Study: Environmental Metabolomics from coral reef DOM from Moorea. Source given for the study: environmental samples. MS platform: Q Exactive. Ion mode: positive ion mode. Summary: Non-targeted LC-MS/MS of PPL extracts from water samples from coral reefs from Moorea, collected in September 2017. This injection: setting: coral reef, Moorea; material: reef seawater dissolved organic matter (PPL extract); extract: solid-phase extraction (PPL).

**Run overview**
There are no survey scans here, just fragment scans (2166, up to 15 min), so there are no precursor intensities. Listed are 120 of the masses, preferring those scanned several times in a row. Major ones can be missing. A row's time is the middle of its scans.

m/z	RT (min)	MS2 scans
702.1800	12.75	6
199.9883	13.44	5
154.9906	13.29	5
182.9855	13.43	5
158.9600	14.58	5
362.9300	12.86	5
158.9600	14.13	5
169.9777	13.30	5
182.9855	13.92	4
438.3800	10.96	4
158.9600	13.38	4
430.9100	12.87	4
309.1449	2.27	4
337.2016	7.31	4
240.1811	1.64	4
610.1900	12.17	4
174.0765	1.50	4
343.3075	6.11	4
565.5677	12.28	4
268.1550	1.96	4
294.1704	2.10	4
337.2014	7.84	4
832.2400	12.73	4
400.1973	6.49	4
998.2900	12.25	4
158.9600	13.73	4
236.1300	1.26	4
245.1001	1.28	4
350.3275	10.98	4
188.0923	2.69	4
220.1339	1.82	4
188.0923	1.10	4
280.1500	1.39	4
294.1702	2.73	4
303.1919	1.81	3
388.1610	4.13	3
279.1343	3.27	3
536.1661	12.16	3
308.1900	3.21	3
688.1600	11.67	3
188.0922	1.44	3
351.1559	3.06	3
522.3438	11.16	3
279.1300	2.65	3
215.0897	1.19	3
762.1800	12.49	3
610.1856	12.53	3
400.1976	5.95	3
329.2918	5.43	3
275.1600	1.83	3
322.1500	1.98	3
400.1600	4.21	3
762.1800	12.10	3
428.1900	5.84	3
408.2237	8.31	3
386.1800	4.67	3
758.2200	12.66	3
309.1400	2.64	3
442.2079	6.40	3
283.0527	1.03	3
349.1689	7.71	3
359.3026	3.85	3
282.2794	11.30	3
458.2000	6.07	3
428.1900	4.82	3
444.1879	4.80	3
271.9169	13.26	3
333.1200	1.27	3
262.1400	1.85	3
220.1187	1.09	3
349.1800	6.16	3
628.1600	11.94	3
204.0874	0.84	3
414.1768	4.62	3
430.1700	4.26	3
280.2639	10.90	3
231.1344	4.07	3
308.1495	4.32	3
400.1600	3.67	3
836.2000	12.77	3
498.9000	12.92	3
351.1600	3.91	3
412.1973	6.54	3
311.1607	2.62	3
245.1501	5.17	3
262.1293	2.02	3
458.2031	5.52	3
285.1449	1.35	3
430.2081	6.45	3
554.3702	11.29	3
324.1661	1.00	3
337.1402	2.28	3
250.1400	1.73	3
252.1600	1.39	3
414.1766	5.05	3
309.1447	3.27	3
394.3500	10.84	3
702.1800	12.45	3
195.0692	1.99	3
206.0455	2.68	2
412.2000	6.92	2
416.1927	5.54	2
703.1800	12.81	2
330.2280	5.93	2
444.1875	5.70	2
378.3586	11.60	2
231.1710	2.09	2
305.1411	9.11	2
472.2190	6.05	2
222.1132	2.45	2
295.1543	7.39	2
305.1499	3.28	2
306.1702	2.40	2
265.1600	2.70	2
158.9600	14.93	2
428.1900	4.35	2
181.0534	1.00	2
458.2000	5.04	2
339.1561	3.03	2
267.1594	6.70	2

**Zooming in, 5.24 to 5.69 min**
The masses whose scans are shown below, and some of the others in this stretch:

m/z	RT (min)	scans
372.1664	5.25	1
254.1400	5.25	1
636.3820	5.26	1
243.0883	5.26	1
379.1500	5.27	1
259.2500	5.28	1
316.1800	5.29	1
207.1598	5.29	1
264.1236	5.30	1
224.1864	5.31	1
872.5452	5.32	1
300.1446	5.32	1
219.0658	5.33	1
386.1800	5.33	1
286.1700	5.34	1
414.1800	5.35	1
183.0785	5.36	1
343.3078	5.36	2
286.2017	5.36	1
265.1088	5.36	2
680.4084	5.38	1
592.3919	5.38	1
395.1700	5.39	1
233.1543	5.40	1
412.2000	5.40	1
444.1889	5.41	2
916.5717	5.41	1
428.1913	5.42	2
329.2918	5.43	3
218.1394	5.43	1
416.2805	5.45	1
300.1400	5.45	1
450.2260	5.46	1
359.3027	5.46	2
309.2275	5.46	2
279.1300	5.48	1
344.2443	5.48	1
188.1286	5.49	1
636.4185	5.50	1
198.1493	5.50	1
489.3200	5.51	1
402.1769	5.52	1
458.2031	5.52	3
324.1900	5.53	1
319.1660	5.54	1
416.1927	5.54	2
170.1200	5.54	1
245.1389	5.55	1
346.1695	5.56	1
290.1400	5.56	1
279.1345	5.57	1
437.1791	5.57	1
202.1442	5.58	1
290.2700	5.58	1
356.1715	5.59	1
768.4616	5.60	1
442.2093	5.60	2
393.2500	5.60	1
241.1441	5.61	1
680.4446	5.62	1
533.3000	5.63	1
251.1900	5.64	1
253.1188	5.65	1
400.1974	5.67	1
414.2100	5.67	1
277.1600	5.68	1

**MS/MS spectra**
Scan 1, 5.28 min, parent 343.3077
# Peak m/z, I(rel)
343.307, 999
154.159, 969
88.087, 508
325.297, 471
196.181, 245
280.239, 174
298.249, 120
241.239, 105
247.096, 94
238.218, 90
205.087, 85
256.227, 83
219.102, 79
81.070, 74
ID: Formula C18H38N4O2 ([M+H]+), rings plus double bonds: 2. No structure assigned.
Fragment ions:
343.307 precursor
325.297 C18H37N4O+ (H2O lost)
298.249 C16H32N3O2+ (C2H7N lost)
280.239 C16H30N3O+
256.227 C15H30NO2+ (C3H9N3 lost)
241.239 C13H29N4+
238.218 C15H28NO+
196.181 C11H22N3+
154.159 C10H20N+
88.087 C3H10N3+
81.070 C6H9+

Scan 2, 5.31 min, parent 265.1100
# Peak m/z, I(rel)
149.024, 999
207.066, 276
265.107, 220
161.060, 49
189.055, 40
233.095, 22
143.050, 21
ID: Ion formula probably C14H17O5+. (p = 0.78).
Fragment ions:
265.107 precursor
207.066 C11H11O4+ (C3H6O lost)
161.060 C10H9O2+
149.024 C8H5O3+

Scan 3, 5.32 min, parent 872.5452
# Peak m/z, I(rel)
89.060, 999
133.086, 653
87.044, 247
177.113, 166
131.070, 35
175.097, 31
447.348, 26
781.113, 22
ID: Likely OCCOCCOCCOCCOCCOCCOCCOCCOCCOCCOCCOCCOCCOCCOCCOCCOCCOCCOCCO (C38H78O20, [M+NH4]+). (p = 0.73). Likely class: Organooxygen compounds.
Chance of each structure for C38H78O20 [M+NH4]+:
OCCOCCOCCOCCOCCOCCOCCOCCOCCOCCOCCOCCOCCOCCOCCOCCOCCOCCOCCO: 0.73
not listed: 0.27
Fragment ions:
177.113 C8H17O4+ (*CCOCCOCCOCCO)
133.086 C6H13O3+ (*CCOCCOCCO)
89.060 C4H9O2+ (*CCOCCO)
87.044 C4H7O2+

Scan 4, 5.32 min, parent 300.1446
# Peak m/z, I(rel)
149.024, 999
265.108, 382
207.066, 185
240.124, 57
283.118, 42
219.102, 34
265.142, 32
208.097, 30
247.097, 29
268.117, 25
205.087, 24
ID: Likely formula C14H18O6 ([M+NH4]+, ion C14H22NO6+). (p = 0.97).
Chance of each structure for C14H18O6 [M+NH4]+:
bis(2-hydroxypropyl) benzene-1,2-dicarboxylate, CC(O)COC(=O)c1ccccc1C(=O)OCC(C)O: 0.20
bis(2-hydroxypropyl) benzene-1,3-dicarboxylate, CC(O)COC(=O)c1cccc(C(=O)OCC(C)O)c1: 0.03
not listed: 0.77
Fragment ions:
283.118 C14H19O6+ (NH3 lost)
265.108 C14H17O5+ (H2O + NH3 lost)
240.124 C12H18NO4+ (C2H4O2 lost)
207.066 C11H11O4+
149.024 C8H5O3+

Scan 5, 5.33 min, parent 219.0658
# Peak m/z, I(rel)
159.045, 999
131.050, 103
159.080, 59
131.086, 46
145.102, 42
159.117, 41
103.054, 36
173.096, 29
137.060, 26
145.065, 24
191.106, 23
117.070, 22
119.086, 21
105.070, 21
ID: Likely formula C12H10O4 ([M+H]+, ion C12H11O4+). (p = 0.84).
Fragment ions:
159.045 C10H7O2+ (C2H4O2 lost)
131.086 C10H11+ (C2O4 lost)
131.050 C9H7O+ (C3H4O3 lost)

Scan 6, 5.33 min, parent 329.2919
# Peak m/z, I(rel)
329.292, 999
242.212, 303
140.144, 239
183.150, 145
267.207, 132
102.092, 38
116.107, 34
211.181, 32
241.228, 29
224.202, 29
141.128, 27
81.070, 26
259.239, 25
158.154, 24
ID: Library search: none. Formula candidates: C17H37N4O2+, score 0.32. By mass alone: 158.154 C9H20NO+, 140.144 C9H18N+, 116.107 C6H14NO+, 102.092 C5H12NO+, 81.070 C6H9+.

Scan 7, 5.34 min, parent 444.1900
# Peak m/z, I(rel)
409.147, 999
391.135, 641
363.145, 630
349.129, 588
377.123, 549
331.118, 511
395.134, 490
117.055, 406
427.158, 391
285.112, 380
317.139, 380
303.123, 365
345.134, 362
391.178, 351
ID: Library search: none. No formula scored well. By mass alone: 117.055 C5H9O3+.

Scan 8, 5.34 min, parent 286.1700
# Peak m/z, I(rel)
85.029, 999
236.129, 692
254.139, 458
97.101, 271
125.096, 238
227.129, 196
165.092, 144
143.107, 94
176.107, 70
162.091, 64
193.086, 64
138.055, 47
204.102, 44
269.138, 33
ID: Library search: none. No formula scored well. By mass alone: 125.096 C8H13O+, 97.101 C7H13+, 85.029 C4H5O2+.

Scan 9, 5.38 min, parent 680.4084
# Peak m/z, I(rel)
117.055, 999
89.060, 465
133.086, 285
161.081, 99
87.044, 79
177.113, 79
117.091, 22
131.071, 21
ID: [M+NH4]+ of C29H58O16; best candidate, uncertain: COC(=O)COCCOCCOCCOCCOCCOCCOCCOCCOCCOCCOCCOCCOCCO. (p = 0.69).
Chance of each structure for C29H58O16 [M+NH4]+:
COC(=O)COCCOCCOCCOCCOCCOCCOCCOCCOCCOCCOCCOCCOCCO: 0.69
O=C(O)CCOCCOCCOCCOCCOCCOCCOCCOCCOCCOCCOCCOCCOCCO: 0.03
not listed: 0.28
Fragment ions:
177.113 C8H17O4+
161.081 C7H13O4+
133.086 C6H13O3+
117.055 C5H9O3+
89.060 C4H9O2+
87.044 C4H7O2+

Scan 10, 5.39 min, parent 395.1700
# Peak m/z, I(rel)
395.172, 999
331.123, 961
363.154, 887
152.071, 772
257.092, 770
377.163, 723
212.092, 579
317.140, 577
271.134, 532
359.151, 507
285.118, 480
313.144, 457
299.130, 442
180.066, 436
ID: Likely formula C20H26O8 ([M+H]+, ion C20H27O8+). This scan alone may not settle the call. (p = 0.86).
Chance of each structure for C20H26O8 [M+H]+:
Glaucarubolone, CC1=CC(=O)C(O)C2(C)C1CC1OC(=O)C(O)C3C(C)C(O)C4(O)OCC13C42: 0.06
C=C1CC2OC(=O)C(C)C2C(CC(=O)O)(C(=O)OC)C1CCC(C)=CC(=O)O: 0.05
not listed: 0.89
Fragment ions:
395.172 precursor
359.151 C20H23O6+ (2 H2O lost)
317.140 C18H21O5+ (C2H6O3 lost)
313.144 C19H21O4+
271.134 C17H19O3+

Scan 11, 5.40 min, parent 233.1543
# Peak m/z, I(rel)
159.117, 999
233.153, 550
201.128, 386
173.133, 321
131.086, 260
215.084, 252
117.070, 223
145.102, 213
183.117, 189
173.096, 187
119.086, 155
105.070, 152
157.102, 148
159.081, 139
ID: Ion formula C15H21O2+; adduct and structure open. (p = 1.00).
Fragment ions:
233.153 precursor
201.128 C14H17O+ (CH4O lost)
183.117 C14H15+
173.133 C13H17+ (C2H4O2 lost)
173.096 C12H13O+ (C3H8O lost)
159.117 C12H15+ (C3H6O2 lost)
159.081 C11H11O+ (C4H10O lost)
157.102 C12H13+ (C3H8O2 lost)
145.102 C11H13+ (C4H8O2 lost)
131.086 C10H11+
119.086 C9H11+
117.070 C9H9+
105.070 C8H9+

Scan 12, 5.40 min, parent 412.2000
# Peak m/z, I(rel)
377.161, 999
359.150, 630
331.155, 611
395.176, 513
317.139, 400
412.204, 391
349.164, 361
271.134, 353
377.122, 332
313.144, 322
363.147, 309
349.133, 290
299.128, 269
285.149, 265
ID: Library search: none. No formula scored well.

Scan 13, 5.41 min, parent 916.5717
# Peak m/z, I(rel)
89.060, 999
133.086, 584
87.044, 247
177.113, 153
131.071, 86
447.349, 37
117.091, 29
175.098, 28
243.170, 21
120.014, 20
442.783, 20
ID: Likely OCCOCCOCCOCCOCCOCCOCCOCCOCCOCCOCCOCCOCCOCCOCCOCCOCCOCCOCCOCCO (C40H82O21, [M+NH4]+). (p = 0.77).
Chance of each structure for C40H82O21 [M+NH4]+:
OCCOCCOCCOCCOCCOCCOCCOCCOCCOCCOCCOCCOCCOCCOCCOCCOCCOCCOCCOCCO: 0.77
not listed: 0.23
Fragment ions:
177.113 C8H17O4+ (*CCOCCOCCOCCO)
133.086 C6H13O3+ (*CCOCCOCCO)
131.071 C6H11O3+
89.060 C4H9O2+ (*CCOCCO)
87.044 C4H7O2+

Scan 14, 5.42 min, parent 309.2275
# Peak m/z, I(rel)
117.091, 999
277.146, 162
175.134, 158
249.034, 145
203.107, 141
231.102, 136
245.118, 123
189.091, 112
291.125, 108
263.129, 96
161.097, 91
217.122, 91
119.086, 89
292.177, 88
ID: Tentatively PPG (5), CC(O)COC(C)COC(C)COC(C)COC(C)CO or a related isomer (C15H32O6, [M+H]+). (p = 0.55).
Fragment ions:
175.134 C9H19O3+
161.097 C11H13O+
119.086 C9H11+
117.091 C6H13O2+

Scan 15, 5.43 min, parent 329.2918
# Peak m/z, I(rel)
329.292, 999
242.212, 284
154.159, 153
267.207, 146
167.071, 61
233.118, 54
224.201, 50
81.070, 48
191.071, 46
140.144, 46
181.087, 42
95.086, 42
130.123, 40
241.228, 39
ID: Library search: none. No formula scored well. By mass alone: 154.159 C10H20N+, 140.144 C9H18N+, 130.123 C7H16NO+, 95.086 C7H11+, 81.070 C6H9+.

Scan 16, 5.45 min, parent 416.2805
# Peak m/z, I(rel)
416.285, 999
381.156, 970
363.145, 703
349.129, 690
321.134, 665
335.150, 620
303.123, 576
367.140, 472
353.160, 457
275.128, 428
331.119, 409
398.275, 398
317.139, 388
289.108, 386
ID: Ion formula probably C25H38NO4+. Some main peaks are unassigned, so the spectrum may be mixed.

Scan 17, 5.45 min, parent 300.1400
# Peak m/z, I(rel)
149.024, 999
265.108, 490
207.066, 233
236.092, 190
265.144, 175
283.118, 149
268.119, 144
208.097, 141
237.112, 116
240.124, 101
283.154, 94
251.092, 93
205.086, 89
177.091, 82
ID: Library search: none. No formula scored well.

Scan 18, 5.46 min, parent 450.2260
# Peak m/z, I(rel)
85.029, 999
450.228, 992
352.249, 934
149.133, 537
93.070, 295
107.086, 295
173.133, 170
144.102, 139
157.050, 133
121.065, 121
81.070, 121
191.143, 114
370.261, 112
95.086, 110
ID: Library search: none. Formula candidates: C20H37NO8P+, score 0.26. Neutral losses: HPO3 to 370.261, H3PO4 to 352.249. By mass alone: 173.133 C13H17+, 157.050 C7H9O4+, 149.133 C11H17+, 144.102 C7H14NO2+, 121.065 C8H9O+, 107.086 C8H11+, 95.086 C7H11+, 93.070 C7H9+, 85.029 C4H5O2+, 81.070 C6H9+.

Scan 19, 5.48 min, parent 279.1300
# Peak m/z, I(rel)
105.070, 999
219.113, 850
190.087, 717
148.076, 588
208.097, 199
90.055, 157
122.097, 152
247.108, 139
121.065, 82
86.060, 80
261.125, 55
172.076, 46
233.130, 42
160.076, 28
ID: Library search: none. No formula scored well. By mass alone: 122.097 C8H12N+, 121.065 C8H9O+, 105.070 C8H9+, 90.055 C3H8NO2+, 86.060 C4H8NO+.

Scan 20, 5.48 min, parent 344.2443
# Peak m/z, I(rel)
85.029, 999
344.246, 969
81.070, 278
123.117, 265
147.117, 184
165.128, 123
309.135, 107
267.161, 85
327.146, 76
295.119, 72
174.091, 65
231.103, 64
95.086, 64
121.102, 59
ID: acylcarnitine; CAR 11:1;O; C18H33NO5; [M+H]+.
Fragment ions:
344.246 precursor
174.091 C11H12NO+
165.128 C11H17O+
147.117 C11H15+
123.117 C9H15+
121.102 C9H13+
95.086 C7H11+
85.029 C4H5O2+
81.070 C6H9+

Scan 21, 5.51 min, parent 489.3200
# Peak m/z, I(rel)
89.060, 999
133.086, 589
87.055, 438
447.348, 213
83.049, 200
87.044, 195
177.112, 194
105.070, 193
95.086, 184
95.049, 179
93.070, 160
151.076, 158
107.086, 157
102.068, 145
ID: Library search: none. No formula scored well. By mass alone: 151.076 C9H11O2+, 133.086 C6H13O3+, 107.086 C8H11+, 105.070 C8H9+, 95.086 C7H11+, 95.049 C6H7O+, 93.070 C7H9+, 89.060 C4H9O2+, 87.055 C3H7N2O+, 87.044 C4H7O2+, 83.049 C5H7O+.

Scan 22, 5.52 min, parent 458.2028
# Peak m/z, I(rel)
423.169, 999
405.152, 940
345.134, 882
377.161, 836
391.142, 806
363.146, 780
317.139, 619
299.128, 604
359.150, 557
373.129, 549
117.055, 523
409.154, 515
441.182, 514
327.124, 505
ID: Likely formula C21H28O10 ([M+NH4]+, ion C21H32NO10+). (p = 0.94).
Fragment ions:
377.161 C20H25O7+
373.129 C20H21O7+
363.146 C19H23O7+
359.150 C20H23O6+
345.134 C19H21O6+
327.124 C19H19O5+
317.139 C18H21O5+
299.128 C18H19O4+
117.055 C5H9O3+

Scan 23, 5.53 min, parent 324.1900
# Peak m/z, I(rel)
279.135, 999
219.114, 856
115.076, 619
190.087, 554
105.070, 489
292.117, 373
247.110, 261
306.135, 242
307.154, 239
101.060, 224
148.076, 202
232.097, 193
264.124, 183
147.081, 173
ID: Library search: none. No formula scored well. By mass alone: 115.076 C6H11O2+, 105.070 C8H9+, 101.060 C5H9O2+.

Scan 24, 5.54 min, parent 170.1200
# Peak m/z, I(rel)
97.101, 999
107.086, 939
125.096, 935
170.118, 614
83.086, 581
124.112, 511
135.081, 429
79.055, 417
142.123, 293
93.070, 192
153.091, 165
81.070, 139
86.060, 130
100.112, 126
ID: Likely formula C9H15NO2 ([M+H]+, ion C9H16NO2+). (p = 0.81).
Fragment ions:
170.118 precursor
153.091 C9H13O2+ (NH3 lost)
142.123 C8H16NO+ (CO lost)
135.081 C9H11O+ (H2O + NH3 lost)
125.096 C8H13O+ (CH3NO lost)
124.112 C8H14N+ (CH2O2 lost)
107.086 C8H11+ (CH5NO2 lost)
100.112 C6H14N+ (C3H2O2 lost)
97.101 C7H13+ (C2H3NO2 lost)
93.070 C7H9+ (C2H7NO2 lost)
86.060 C4H8NO+ (C5H8O lost)
83.086 C6H11+ (C3H5NO2 lost)
81.070 C6H9+ (C3H7NO2 lost)
79.055 C6H7+ (C3H9NO2 lost)

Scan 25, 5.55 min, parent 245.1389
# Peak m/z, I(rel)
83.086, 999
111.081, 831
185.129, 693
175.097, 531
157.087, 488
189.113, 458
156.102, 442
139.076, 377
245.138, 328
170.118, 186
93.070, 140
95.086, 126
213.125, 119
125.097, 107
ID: Likely formula C12H20O5 ([M+H]+, ion C12H21O5+). (p = 0.83).
Fragment ions:
245.138 precursor
189.113 C9H17O4+ (C3H4O lost)
175.097 C8H15O4+ (C4H6O lost)
157.087 C8H13O3+ (C4H8O2 lost)
139.076 C8H11O2+
125.097 C8H13O+
111.081 C7H11O+
95.086 C7H11+
93.070 C7H9+
83.086 C6H11+

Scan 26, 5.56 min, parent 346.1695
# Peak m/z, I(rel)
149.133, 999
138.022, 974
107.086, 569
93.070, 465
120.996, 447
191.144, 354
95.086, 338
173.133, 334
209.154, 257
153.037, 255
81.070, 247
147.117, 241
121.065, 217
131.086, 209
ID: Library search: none. Formula candidates: C16H28NO5S+, score 0.75. Top candidate: [M+H]+ of C16H27NO5S. If C16H28NO5S+: assigned ions: 209.154 C13H21O2+, 191.144 C13H19O+, 173.133 C13H17+, 153.037 C8H9OS+, 149.133 C11H17+, 147.117 C11H15+, 138.022 C3H8NO3S+, 131.086 C10H11+, 121.065 C8H9O+, 120.996 C3H5O3S+, 107.086 C8H11+, 95.086 C7H11+, 93.070 C7H9+, 81.070 C6H9+.

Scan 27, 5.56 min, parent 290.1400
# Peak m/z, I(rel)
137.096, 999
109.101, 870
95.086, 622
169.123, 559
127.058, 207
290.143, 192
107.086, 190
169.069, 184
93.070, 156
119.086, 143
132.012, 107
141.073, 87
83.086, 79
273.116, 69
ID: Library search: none. Formula candidates: C16H20NO4+, score 0.32. By mass alone: 169.123 C10H17O2+, 137.096 C9H13O+, 119.086 C9H11+, 109.101 C8H13+, 107.086 C8H11+, 95.086 C7H11+, 93.070 C7H9+, 83.086 C6H11+.

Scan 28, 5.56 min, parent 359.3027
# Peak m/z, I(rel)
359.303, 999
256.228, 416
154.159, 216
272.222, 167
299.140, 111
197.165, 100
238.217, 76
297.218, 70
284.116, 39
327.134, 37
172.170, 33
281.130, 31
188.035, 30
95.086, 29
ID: Ion formula probably C18H39N4O3+. Another ion of the same compound would help confirm this. (p = 0.51).
Fragment ions:
359.303 precursor
272.222 C15H30NO3+ (C3H9N3 lost)
256.228 C15H30NO2+
238.217 C15H28NO+
197.165 C11H21N2O+
172.170 C10H22NO+
154.159 C10H20N+
95.086 C7H11+

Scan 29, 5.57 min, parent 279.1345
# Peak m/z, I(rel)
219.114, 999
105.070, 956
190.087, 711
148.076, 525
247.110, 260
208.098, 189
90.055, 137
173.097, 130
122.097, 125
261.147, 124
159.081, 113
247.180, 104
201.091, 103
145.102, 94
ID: Likely formula C14H18N2O4 ([M+H]+, ion C14H19N2O4+). (p = 0.98). Likely class: Carboxylic acids and derivatives.
Fragment ions:
208.098 C11H14NO3+ (C3H5NO lost)
201.091 C13H13O2+ (CH6N2O2 lost)
190.087 C11H12NO2+ (C3H7NO2 lost)
173.097 C12H13O+
159.081 C11H11O+
148.076 C9H10NO+
145.102 C11H13+
122.097 C8H12N+
105.070 C8H9+
90.055 C3H8NO2+

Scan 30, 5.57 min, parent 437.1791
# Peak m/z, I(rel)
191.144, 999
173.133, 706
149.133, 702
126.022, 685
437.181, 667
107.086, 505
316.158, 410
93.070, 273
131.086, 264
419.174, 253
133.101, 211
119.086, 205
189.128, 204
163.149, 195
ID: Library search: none. No formula scored well. By mass alone: 173.133 C13H17+, 163.149 C12H19+, 149.133 C11H17+, 133.101 C10H13+, 131.086 C10H11+, 119.086 C9H11+, 107.086 C8H11+, 93.070 C7H9+.

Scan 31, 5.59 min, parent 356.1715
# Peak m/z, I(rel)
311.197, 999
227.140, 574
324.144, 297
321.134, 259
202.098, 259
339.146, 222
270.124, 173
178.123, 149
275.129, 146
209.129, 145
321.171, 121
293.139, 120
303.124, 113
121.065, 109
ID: Ion formula C17H26NO7+; adduct and structure open.

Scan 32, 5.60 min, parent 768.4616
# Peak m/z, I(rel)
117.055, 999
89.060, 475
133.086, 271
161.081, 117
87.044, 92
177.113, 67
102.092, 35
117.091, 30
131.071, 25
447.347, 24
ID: [M+NH4]+ of C33H66O18; best candidate, uncertain: COC(=O)COCCOCCOCCOCCOCCOCCOCCOCCOCCOCCOCCOCCOCCOCCOCCO. (p = 0.52). Likely class: Carboxylic acids and derivatives.
Chance of each structure for C33H66O18 [M+NH4]+:
COC(=O)COCCOCCOCCOCCOCCOCCOCCOCCOCCOCCOCCOCCOCCOCCOCCO: 0.52
O=C(O)CCOCCOCCOCCOCCOCCOCCOCCOCCOCCOCCOCCOCCOCCOCCOCCO: 0.09
not listed: 0.39
Fragment ions:
177.113 C8H17O4+
161.081 C7H13O4+
133.086 C6H13O3+
117.055 C5H9O3+
89.060 C4H9O2+
87.044 C4H7O2+

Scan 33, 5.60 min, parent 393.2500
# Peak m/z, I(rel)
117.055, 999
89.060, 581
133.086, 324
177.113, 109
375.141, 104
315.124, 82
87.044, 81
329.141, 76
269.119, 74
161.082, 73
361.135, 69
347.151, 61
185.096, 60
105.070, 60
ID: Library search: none. Formula candidates: C19H37O8+, score 0.29. By mass alone: 161.082 C7H13O4+, 133.086 C6H13O3+, 117.055 C5H9O3+, 105.070 C8H9+, 89.060 C4H9O2+, 87.044 C4H7O2+.

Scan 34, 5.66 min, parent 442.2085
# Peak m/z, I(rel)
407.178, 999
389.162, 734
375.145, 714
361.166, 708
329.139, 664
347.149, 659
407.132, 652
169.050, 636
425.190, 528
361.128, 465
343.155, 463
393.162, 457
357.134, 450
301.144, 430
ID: Likely formula C21H28O9 ([M+NH4]+, ion C21H32NO9+). (p = 0.95).
Fragment ions:
375.145 C20H23O7+
361.166 C20H25O6+
361.128 C19H21O7+
357.134 C20H21O6+
347.149 C19H23O6+
343.155 C20H23O5+
329.139 C19H21O5+
301.144 C18H21O4+
169.050 C8H9O4+

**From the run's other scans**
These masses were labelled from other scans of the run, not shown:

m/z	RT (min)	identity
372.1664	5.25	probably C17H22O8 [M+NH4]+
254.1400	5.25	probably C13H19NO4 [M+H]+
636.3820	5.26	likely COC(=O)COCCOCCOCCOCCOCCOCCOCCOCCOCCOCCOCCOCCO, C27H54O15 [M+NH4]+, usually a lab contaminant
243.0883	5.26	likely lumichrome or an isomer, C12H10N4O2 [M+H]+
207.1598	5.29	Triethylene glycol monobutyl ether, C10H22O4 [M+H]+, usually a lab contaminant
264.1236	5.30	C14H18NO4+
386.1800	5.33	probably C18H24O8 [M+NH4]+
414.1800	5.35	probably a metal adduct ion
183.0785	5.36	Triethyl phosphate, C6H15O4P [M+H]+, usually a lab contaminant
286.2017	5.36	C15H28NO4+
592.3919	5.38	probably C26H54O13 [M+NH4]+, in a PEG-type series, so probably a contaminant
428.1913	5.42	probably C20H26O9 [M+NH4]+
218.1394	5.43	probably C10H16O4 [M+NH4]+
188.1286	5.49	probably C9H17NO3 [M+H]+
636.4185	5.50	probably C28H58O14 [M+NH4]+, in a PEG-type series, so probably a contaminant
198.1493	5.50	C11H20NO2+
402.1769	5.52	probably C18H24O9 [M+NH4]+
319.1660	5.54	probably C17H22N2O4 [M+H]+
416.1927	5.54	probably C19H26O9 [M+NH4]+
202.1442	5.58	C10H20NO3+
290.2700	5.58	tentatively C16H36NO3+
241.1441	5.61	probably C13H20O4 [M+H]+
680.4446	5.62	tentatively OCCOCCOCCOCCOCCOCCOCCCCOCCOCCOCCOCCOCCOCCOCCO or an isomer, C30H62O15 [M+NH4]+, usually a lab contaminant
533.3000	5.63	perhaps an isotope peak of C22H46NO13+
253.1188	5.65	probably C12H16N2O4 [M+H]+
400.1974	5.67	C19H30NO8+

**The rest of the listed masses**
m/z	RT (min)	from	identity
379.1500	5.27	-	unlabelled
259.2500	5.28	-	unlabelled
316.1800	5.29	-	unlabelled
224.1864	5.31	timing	probably [M+NH4]+ of the molecule that gives 207.1598 (Triethylene glycol monobutyl ether), usually a lab contaminant
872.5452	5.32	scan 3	likely OCCOCCOCCOCCOCCOCCOCCOCCOCCOCCOCCOCCOCCOCCOCCOCCOCCOCCOCCO, C38H78O20 [M+NH4]+, usually a lab contaminant
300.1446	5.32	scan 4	probably C14H18O6 [M+NH4]+
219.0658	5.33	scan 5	probably C12H10O4 [M+H]+
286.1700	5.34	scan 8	unlabelled
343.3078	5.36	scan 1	probably C18H38N4O2 [M+H]+
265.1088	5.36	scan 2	tentatively C14H17O5+
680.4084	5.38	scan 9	tentatively COC(=O)COCCOCCOCCOCCOCCOCCOCCOCCOCCOCCOCCOCCOCCO, C29H58O16 [M+NH4]+, usually a lab contaminant
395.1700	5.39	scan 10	probably C20H26O8 [M+H]+
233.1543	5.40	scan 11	C15H21O2+
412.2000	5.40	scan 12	unlabelled
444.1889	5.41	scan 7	unlabelled
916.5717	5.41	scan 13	likely OCCOCCOCCOCCOCCOCCOCCOCCOCCOCCOCCOCCOCCOCCOCCOCCOCCOCCOCCOCCO, C40H82O21 [M+NH4]+, usually a lab contaminant
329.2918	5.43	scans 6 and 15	unlabelled
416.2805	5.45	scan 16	tentatively C25H38NO4+ (the spectrum may be mixed)
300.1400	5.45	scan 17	unlabelled
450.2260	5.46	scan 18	unlabelled
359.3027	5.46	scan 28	tentatively C18H39N4O3+
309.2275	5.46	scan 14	tentatively PPG (5) or an isomer, C15H32O6 [M+H]+, usually a lab contaminant
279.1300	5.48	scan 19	unlabelled
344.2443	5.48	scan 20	CAR 11:1;O, C18H33NO5 [M+H]+
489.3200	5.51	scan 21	unlabelled
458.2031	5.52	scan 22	probably C21H28O10 [M+NH4]+
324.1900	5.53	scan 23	unlabelled
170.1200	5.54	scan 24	probably C9H15NO2 [M+H]+
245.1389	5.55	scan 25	probably C12H20O5 [M+H]+
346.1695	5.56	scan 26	unlabelled
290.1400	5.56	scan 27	unlabelled
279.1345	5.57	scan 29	probably C14H18N2O4 [M+H]+
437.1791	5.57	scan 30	unlabelled
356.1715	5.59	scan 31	probably C17H26NO7+
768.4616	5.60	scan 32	tentatively COC(=O)COCCOCCOCCOCCOCCOCCOCCOCCOCCOCCOCCOCCOCCOCCOCCO, C33H66O18 [M+NH4]+, usually a lab contaminant
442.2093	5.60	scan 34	probably C21H28O9 [M+NH4]+
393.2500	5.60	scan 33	unlabelled
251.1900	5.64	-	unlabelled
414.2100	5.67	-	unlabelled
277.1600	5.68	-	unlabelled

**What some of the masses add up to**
- At 5.29 min, 2 masses probably come from one molecule, Triethylene glycol monobutyl ether (C10H22O4), usually a lab contaminant: 207.1598 [M+H]+ and 224.1864 [M+NH4]+.